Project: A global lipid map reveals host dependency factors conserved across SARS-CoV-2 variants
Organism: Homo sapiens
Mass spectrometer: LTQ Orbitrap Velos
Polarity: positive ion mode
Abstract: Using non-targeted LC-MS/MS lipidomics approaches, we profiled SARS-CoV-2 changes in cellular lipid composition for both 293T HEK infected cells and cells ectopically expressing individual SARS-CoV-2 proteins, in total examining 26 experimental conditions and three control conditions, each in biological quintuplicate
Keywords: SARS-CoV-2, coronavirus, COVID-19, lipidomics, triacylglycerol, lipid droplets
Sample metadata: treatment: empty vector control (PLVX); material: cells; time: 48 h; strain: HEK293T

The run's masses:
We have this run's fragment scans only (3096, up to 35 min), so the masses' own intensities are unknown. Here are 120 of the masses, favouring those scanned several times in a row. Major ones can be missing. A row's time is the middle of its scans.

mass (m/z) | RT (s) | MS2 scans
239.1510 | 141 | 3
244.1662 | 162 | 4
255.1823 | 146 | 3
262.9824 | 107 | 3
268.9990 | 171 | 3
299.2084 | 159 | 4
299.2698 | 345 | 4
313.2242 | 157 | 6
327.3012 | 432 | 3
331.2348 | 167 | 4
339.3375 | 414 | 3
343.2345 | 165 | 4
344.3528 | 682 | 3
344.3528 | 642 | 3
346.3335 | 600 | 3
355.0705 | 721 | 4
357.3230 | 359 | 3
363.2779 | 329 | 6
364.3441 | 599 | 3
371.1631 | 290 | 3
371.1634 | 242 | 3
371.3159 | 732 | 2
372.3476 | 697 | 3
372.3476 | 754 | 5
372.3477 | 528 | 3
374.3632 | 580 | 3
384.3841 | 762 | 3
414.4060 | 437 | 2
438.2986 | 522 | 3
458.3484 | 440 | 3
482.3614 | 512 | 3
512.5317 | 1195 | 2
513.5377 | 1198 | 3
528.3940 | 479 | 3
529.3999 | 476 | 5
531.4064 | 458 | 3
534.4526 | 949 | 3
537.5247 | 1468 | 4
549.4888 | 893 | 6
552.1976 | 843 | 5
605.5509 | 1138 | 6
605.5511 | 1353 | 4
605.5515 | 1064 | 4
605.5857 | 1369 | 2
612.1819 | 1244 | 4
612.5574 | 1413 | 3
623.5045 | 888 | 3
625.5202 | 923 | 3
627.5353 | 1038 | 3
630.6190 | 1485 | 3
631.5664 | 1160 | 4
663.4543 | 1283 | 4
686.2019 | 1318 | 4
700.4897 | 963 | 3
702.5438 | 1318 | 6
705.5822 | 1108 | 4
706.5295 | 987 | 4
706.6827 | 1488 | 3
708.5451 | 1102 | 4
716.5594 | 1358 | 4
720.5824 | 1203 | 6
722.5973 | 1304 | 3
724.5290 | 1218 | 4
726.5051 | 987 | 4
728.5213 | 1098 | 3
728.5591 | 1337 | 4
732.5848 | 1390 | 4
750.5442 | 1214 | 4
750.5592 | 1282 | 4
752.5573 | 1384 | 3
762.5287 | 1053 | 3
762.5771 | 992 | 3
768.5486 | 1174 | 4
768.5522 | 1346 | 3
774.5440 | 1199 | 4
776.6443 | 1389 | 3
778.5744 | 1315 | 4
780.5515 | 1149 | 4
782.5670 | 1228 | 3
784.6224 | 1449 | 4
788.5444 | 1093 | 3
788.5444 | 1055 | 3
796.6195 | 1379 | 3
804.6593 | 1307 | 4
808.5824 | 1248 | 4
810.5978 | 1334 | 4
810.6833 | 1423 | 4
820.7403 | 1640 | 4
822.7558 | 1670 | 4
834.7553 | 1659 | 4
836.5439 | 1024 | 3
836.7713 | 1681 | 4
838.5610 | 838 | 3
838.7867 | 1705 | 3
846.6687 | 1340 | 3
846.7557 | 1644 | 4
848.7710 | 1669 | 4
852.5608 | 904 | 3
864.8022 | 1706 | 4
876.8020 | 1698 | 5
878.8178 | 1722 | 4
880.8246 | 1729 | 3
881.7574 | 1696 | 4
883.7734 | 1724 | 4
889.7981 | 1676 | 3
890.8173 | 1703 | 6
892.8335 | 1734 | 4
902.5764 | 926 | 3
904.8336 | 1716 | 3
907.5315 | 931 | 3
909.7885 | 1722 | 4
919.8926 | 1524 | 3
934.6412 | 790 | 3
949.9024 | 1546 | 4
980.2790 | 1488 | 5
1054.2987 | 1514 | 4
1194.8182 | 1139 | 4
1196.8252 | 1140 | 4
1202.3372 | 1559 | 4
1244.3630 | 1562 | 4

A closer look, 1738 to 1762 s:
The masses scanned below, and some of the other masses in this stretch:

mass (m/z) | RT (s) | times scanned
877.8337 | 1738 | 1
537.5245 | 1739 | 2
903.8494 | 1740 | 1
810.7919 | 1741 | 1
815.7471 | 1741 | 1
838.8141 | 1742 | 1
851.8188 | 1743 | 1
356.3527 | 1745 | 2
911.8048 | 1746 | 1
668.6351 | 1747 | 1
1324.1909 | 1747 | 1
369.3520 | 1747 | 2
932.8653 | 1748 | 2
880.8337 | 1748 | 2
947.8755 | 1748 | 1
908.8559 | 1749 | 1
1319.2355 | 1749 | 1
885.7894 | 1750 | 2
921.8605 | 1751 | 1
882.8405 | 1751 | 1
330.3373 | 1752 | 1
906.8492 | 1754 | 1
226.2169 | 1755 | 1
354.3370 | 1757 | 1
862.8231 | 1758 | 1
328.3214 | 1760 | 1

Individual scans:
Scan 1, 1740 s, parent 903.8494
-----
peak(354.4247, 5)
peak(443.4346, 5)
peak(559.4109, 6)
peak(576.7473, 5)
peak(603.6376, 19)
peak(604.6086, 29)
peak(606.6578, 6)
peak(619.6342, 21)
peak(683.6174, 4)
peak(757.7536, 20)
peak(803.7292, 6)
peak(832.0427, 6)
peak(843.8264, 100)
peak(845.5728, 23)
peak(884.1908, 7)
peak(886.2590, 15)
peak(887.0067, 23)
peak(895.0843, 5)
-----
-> A weak lead: Cer 57:4;O4, C57H107NO5, [M+NH4]+.

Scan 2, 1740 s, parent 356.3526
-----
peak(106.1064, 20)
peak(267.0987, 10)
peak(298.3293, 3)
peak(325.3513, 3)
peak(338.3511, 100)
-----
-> Composition C22H46NO2+; not identified further. Much of the strong signal is not assigned to this ion.

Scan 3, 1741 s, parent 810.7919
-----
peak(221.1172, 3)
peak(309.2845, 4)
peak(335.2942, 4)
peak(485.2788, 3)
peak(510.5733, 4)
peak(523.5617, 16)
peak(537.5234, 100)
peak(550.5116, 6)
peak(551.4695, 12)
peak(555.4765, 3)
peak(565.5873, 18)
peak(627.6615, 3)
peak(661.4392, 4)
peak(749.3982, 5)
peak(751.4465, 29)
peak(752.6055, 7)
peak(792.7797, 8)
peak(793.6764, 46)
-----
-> Best ion formula, uncertain: C51H104NO5+.

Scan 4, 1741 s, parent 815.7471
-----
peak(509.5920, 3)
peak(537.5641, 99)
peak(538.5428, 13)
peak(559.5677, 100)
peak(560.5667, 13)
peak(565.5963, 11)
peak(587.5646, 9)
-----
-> Best ion formula, uncertain: C51H100NaO5+. Another ion of the same compound would help confirm this.

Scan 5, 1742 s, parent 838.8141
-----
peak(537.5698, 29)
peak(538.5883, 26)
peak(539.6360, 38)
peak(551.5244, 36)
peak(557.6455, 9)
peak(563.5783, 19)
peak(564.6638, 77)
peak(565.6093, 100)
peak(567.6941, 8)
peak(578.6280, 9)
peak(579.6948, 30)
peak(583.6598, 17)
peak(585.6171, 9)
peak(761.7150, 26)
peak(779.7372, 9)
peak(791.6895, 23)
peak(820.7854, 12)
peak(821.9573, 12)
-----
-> Best ion formula, uncertain: C53H106NO5+. What was isolated is the M+2 isotope of that ion.

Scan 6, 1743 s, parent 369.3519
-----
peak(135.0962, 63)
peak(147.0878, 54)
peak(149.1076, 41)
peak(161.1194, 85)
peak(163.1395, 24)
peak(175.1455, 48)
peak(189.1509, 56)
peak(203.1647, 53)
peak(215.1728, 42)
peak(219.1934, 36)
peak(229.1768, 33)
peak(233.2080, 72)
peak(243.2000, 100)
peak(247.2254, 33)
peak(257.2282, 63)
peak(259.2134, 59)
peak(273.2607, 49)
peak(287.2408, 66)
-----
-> Best ion formula, uncertain: C27H45+. This scan alone may not settle the call. Much of the strong signal is not assigned to this ion.

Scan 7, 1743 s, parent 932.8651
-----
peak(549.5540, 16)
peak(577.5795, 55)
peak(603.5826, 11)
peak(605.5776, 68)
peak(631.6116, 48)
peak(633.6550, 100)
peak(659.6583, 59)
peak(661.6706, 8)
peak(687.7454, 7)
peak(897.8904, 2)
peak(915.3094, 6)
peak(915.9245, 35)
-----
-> Best ion formula, uncertain: C59H114NO6+.
Peaks:
  633.6550 = C43H85O2+

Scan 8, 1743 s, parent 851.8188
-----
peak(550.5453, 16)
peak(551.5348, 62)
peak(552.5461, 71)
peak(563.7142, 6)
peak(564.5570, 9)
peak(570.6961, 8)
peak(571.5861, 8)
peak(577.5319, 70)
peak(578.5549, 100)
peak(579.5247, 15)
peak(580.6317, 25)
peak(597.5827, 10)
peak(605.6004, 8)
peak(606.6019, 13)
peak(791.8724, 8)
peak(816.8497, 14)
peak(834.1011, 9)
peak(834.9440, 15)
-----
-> Best ion formula, uncertain: C53H107N2O5+. This scan alone may not settle the call.

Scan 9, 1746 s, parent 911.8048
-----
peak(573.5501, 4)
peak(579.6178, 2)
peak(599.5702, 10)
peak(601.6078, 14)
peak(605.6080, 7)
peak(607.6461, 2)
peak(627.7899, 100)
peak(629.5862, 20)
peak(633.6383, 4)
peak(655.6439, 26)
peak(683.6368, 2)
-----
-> Best ion formula, uncertain: C57H108NaO6+. This scan alone may not settle the call.

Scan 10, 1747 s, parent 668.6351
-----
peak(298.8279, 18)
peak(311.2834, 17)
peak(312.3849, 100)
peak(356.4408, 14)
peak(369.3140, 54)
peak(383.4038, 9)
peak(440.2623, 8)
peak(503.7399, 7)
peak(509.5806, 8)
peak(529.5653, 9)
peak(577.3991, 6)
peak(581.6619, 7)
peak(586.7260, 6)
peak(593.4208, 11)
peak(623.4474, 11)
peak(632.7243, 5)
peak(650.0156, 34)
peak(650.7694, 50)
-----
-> Best ion formula, uncertain: C45H82NO2+. This scan alone may not settle the call.

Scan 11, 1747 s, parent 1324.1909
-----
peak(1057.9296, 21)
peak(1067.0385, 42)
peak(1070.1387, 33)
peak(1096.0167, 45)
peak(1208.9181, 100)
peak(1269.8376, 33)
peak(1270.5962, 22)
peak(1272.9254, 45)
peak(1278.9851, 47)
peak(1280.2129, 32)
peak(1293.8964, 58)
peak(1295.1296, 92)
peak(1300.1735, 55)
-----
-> Composition C90H156NaO4+; not identified further. Another ion of the same compound would help confirm this.

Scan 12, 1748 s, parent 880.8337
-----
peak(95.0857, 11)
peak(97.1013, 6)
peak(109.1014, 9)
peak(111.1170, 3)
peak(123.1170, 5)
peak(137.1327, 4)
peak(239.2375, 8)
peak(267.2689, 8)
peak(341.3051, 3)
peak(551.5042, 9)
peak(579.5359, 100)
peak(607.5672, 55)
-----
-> Level 3: TG 52:0 | C55H106O6 | [M+NH4]+.
Peaks:
  607.5672 = C39H75O4+
  579.5359 = C37H71O4+
  551.5042 = C35H67O4+
  267.2689 = C18H35O+
  239.2375 = C16H31O+
  123.1170 = C9H15+
  109.1014 = C8H13+
  97.1013 = C7H13+
  95.0857 = C7H11+

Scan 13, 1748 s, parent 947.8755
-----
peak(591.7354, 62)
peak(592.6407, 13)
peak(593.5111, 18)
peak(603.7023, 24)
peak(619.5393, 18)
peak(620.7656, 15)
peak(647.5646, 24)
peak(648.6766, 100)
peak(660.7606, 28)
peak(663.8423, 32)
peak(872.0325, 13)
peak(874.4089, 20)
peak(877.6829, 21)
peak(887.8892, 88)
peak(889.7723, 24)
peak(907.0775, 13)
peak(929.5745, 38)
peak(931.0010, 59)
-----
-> Best ion formula, uncertain: C59H115N2O6+. Another ion of the same compound would help confirm this.

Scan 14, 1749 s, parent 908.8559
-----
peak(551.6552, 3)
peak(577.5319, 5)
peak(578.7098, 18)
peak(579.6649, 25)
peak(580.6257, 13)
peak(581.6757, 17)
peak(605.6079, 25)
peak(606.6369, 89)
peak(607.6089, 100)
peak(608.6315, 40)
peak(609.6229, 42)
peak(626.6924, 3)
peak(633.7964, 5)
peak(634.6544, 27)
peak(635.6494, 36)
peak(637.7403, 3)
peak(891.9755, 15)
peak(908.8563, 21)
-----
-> Best ion formula, uncertain: C57H112NO6+. What was isolated is the M+2 isotope of that ion.

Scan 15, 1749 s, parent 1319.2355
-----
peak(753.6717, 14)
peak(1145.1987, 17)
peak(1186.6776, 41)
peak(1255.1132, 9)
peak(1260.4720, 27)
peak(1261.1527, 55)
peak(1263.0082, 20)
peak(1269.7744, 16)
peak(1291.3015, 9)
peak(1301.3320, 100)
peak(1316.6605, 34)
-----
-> Best ion formula, uncertain: C90H160NO4+. Another ion of the same compound would help confirm this.

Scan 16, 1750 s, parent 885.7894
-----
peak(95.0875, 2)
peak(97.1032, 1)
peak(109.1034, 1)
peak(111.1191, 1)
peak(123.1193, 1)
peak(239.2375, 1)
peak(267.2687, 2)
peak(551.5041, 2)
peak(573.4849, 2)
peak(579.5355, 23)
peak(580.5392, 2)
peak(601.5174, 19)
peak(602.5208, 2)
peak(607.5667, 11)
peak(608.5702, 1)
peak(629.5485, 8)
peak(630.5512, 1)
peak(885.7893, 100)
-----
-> Appears at about the same time as scan 12, and the two masses fit one molecule, C55H106O6, as [M+NH4]+ there and [M+Na]+ here. So this ion is probably C55H106NaO6+.
Peaks:
  885.7893 = precursor
  629.5485 = C39H74NaO4+
  601.5174 = C37H70NaO4+
  573.4849 = C35H66NaO4+
  267.2687 = C18H35O+
  239.2375 = C16H31O+

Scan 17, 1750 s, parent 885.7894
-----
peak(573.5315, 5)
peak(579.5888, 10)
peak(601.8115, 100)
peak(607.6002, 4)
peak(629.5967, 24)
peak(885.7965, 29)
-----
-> Appears at about the same time as scan 12, and together they fit one molecule, C55H106O6, as [M+NH4]+ there and [M+Na]+ here. The ion is then C55H106NaO6+.

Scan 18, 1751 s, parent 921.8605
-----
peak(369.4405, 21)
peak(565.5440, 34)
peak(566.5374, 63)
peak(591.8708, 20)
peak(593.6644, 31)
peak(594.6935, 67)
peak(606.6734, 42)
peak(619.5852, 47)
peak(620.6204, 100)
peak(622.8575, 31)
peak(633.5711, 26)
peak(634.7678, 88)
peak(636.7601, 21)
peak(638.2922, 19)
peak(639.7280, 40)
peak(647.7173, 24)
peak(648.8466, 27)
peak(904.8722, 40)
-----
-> Best ion formula, uncertain: C57H113N2O6+. Another ion of the same compound would help confirm this.

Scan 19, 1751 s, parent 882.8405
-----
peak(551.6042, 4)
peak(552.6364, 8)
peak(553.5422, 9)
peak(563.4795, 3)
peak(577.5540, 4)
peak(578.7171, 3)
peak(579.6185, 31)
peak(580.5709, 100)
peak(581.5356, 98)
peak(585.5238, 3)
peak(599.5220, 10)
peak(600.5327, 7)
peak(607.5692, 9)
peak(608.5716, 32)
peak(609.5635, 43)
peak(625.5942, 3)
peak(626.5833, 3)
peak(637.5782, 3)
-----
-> Composition C55H110NO6+; not identified further. What was isolated is the M+2 isotope of that ion.

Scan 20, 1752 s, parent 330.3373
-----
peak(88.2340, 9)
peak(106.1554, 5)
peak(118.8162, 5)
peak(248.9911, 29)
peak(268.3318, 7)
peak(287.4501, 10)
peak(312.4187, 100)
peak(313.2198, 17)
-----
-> Composition C20H44NO2+; not identified further. Much of the strong signal is not assigned to this ion.

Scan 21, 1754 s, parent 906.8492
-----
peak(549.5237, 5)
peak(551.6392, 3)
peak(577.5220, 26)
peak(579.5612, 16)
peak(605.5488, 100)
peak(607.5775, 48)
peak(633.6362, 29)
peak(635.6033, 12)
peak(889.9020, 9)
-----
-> Composition C57H112NO6+; not identified further. This scan alone may not settle the call.

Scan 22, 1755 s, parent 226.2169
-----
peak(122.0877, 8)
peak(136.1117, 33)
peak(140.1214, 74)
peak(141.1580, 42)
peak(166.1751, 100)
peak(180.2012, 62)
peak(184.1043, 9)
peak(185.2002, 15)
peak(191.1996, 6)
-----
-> Best ion formula, uncertain: C14H28NO+. This scan alone may not settle the call. Much of the strong signal is not assigned to this ion.

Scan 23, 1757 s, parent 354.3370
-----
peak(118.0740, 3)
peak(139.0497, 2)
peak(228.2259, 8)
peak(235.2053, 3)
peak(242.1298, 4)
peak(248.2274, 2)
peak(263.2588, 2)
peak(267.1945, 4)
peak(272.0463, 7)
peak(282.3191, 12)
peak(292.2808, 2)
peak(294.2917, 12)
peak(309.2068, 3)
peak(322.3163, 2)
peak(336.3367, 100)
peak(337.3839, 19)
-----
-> Best ion formula, uncertain: C22H44NO2+. Much of the strong signal is not assigned to this ion.

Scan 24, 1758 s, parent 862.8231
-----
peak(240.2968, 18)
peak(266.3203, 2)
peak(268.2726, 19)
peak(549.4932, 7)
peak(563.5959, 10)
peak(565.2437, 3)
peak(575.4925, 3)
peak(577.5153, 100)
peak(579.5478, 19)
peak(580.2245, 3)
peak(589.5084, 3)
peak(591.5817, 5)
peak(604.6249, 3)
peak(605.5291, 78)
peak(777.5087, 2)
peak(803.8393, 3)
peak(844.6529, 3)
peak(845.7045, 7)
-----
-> Best ion formula, uncertain: C55H108NO5+.

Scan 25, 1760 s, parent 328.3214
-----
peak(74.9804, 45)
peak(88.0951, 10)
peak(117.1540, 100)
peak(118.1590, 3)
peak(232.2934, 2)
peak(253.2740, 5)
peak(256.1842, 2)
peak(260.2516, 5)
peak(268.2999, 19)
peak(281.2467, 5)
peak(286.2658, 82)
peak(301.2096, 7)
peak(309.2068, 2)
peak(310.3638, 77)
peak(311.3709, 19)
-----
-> Best ion formula, uncertain: C20H42NO2+. Much of the strong signal is not assigned to this ion.

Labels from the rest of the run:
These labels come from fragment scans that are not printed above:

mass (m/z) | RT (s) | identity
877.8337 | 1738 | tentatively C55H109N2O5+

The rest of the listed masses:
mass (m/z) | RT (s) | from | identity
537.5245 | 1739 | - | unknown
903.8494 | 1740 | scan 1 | tentatively Cer 57:4;O4, C57H107NO5 [M+NH4]+
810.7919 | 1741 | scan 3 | tentatively C51H104NO5+
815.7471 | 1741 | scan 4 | tentatively C51H100NaO5+
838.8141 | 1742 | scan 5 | perhaps an isotope peak of C53H106NO5+
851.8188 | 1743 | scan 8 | tentatively C53H107N2O5+
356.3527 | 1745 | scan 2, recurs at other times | probably C22H46NO2+ (the spectrum may be mixed) (perhaps background, or a peak's tail)
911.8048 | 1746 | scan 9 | tentatively C57H108NaO6+
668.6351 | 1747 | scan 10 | tentatively C45H82NO2+
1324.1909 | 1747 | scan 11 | probably C90H156NaO4+
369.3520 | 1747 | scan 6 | tentatively C27H45+ (the spectrum may be mixed)
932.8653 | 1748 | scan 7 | tentatively C59H114NO6+
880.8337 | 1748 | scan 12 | TG 52:0, C55H106O6 [M+NH4]+
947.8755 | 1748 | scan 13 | tentatively C59H115N2O6+
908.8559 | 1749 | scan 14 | perhaps an isotope peak of C57H112NO6+
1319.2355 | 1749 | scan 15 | tentatively C90H160NO4+
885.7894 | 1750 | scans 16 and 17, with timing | probably [M+Na]+ of the molecule that gives 880.8337 (TG 52:0)
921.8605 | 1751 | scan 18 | tentatively C57H113N2O6+
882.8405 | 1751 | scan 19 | perhaps an isotope peak of C55H110NO6+
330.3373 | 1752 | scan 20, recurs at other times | probably C20H44NO2+ (the spectrum may be mixed) (perhaps background, or a peak's tail)
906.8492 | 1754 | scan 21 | probably C57H112NO6+
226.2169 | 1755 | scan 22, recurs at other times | tentatively C14H28NO+ (the spectrum may be mixed) (perhaps background, or a peak's tail)
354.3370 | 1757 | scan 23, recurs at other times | tentatively C22H44NO2+ (the spectrum may be mixed) (perhaps background, or a peak's tail)
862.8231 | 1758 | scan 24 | tentatively C55H108NO5+
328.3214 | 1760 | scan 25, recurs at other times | tentatively C20H42NO2+ (the spectrum may be mixed) (perhaps background, or a peak's tail)

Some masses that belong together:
- At 1748 s, 2 masses probably come from one molecule, TG 52:0 (C55H106O6): 880.8337 [M+NH4]+ and 885.7894 [M+Na]+.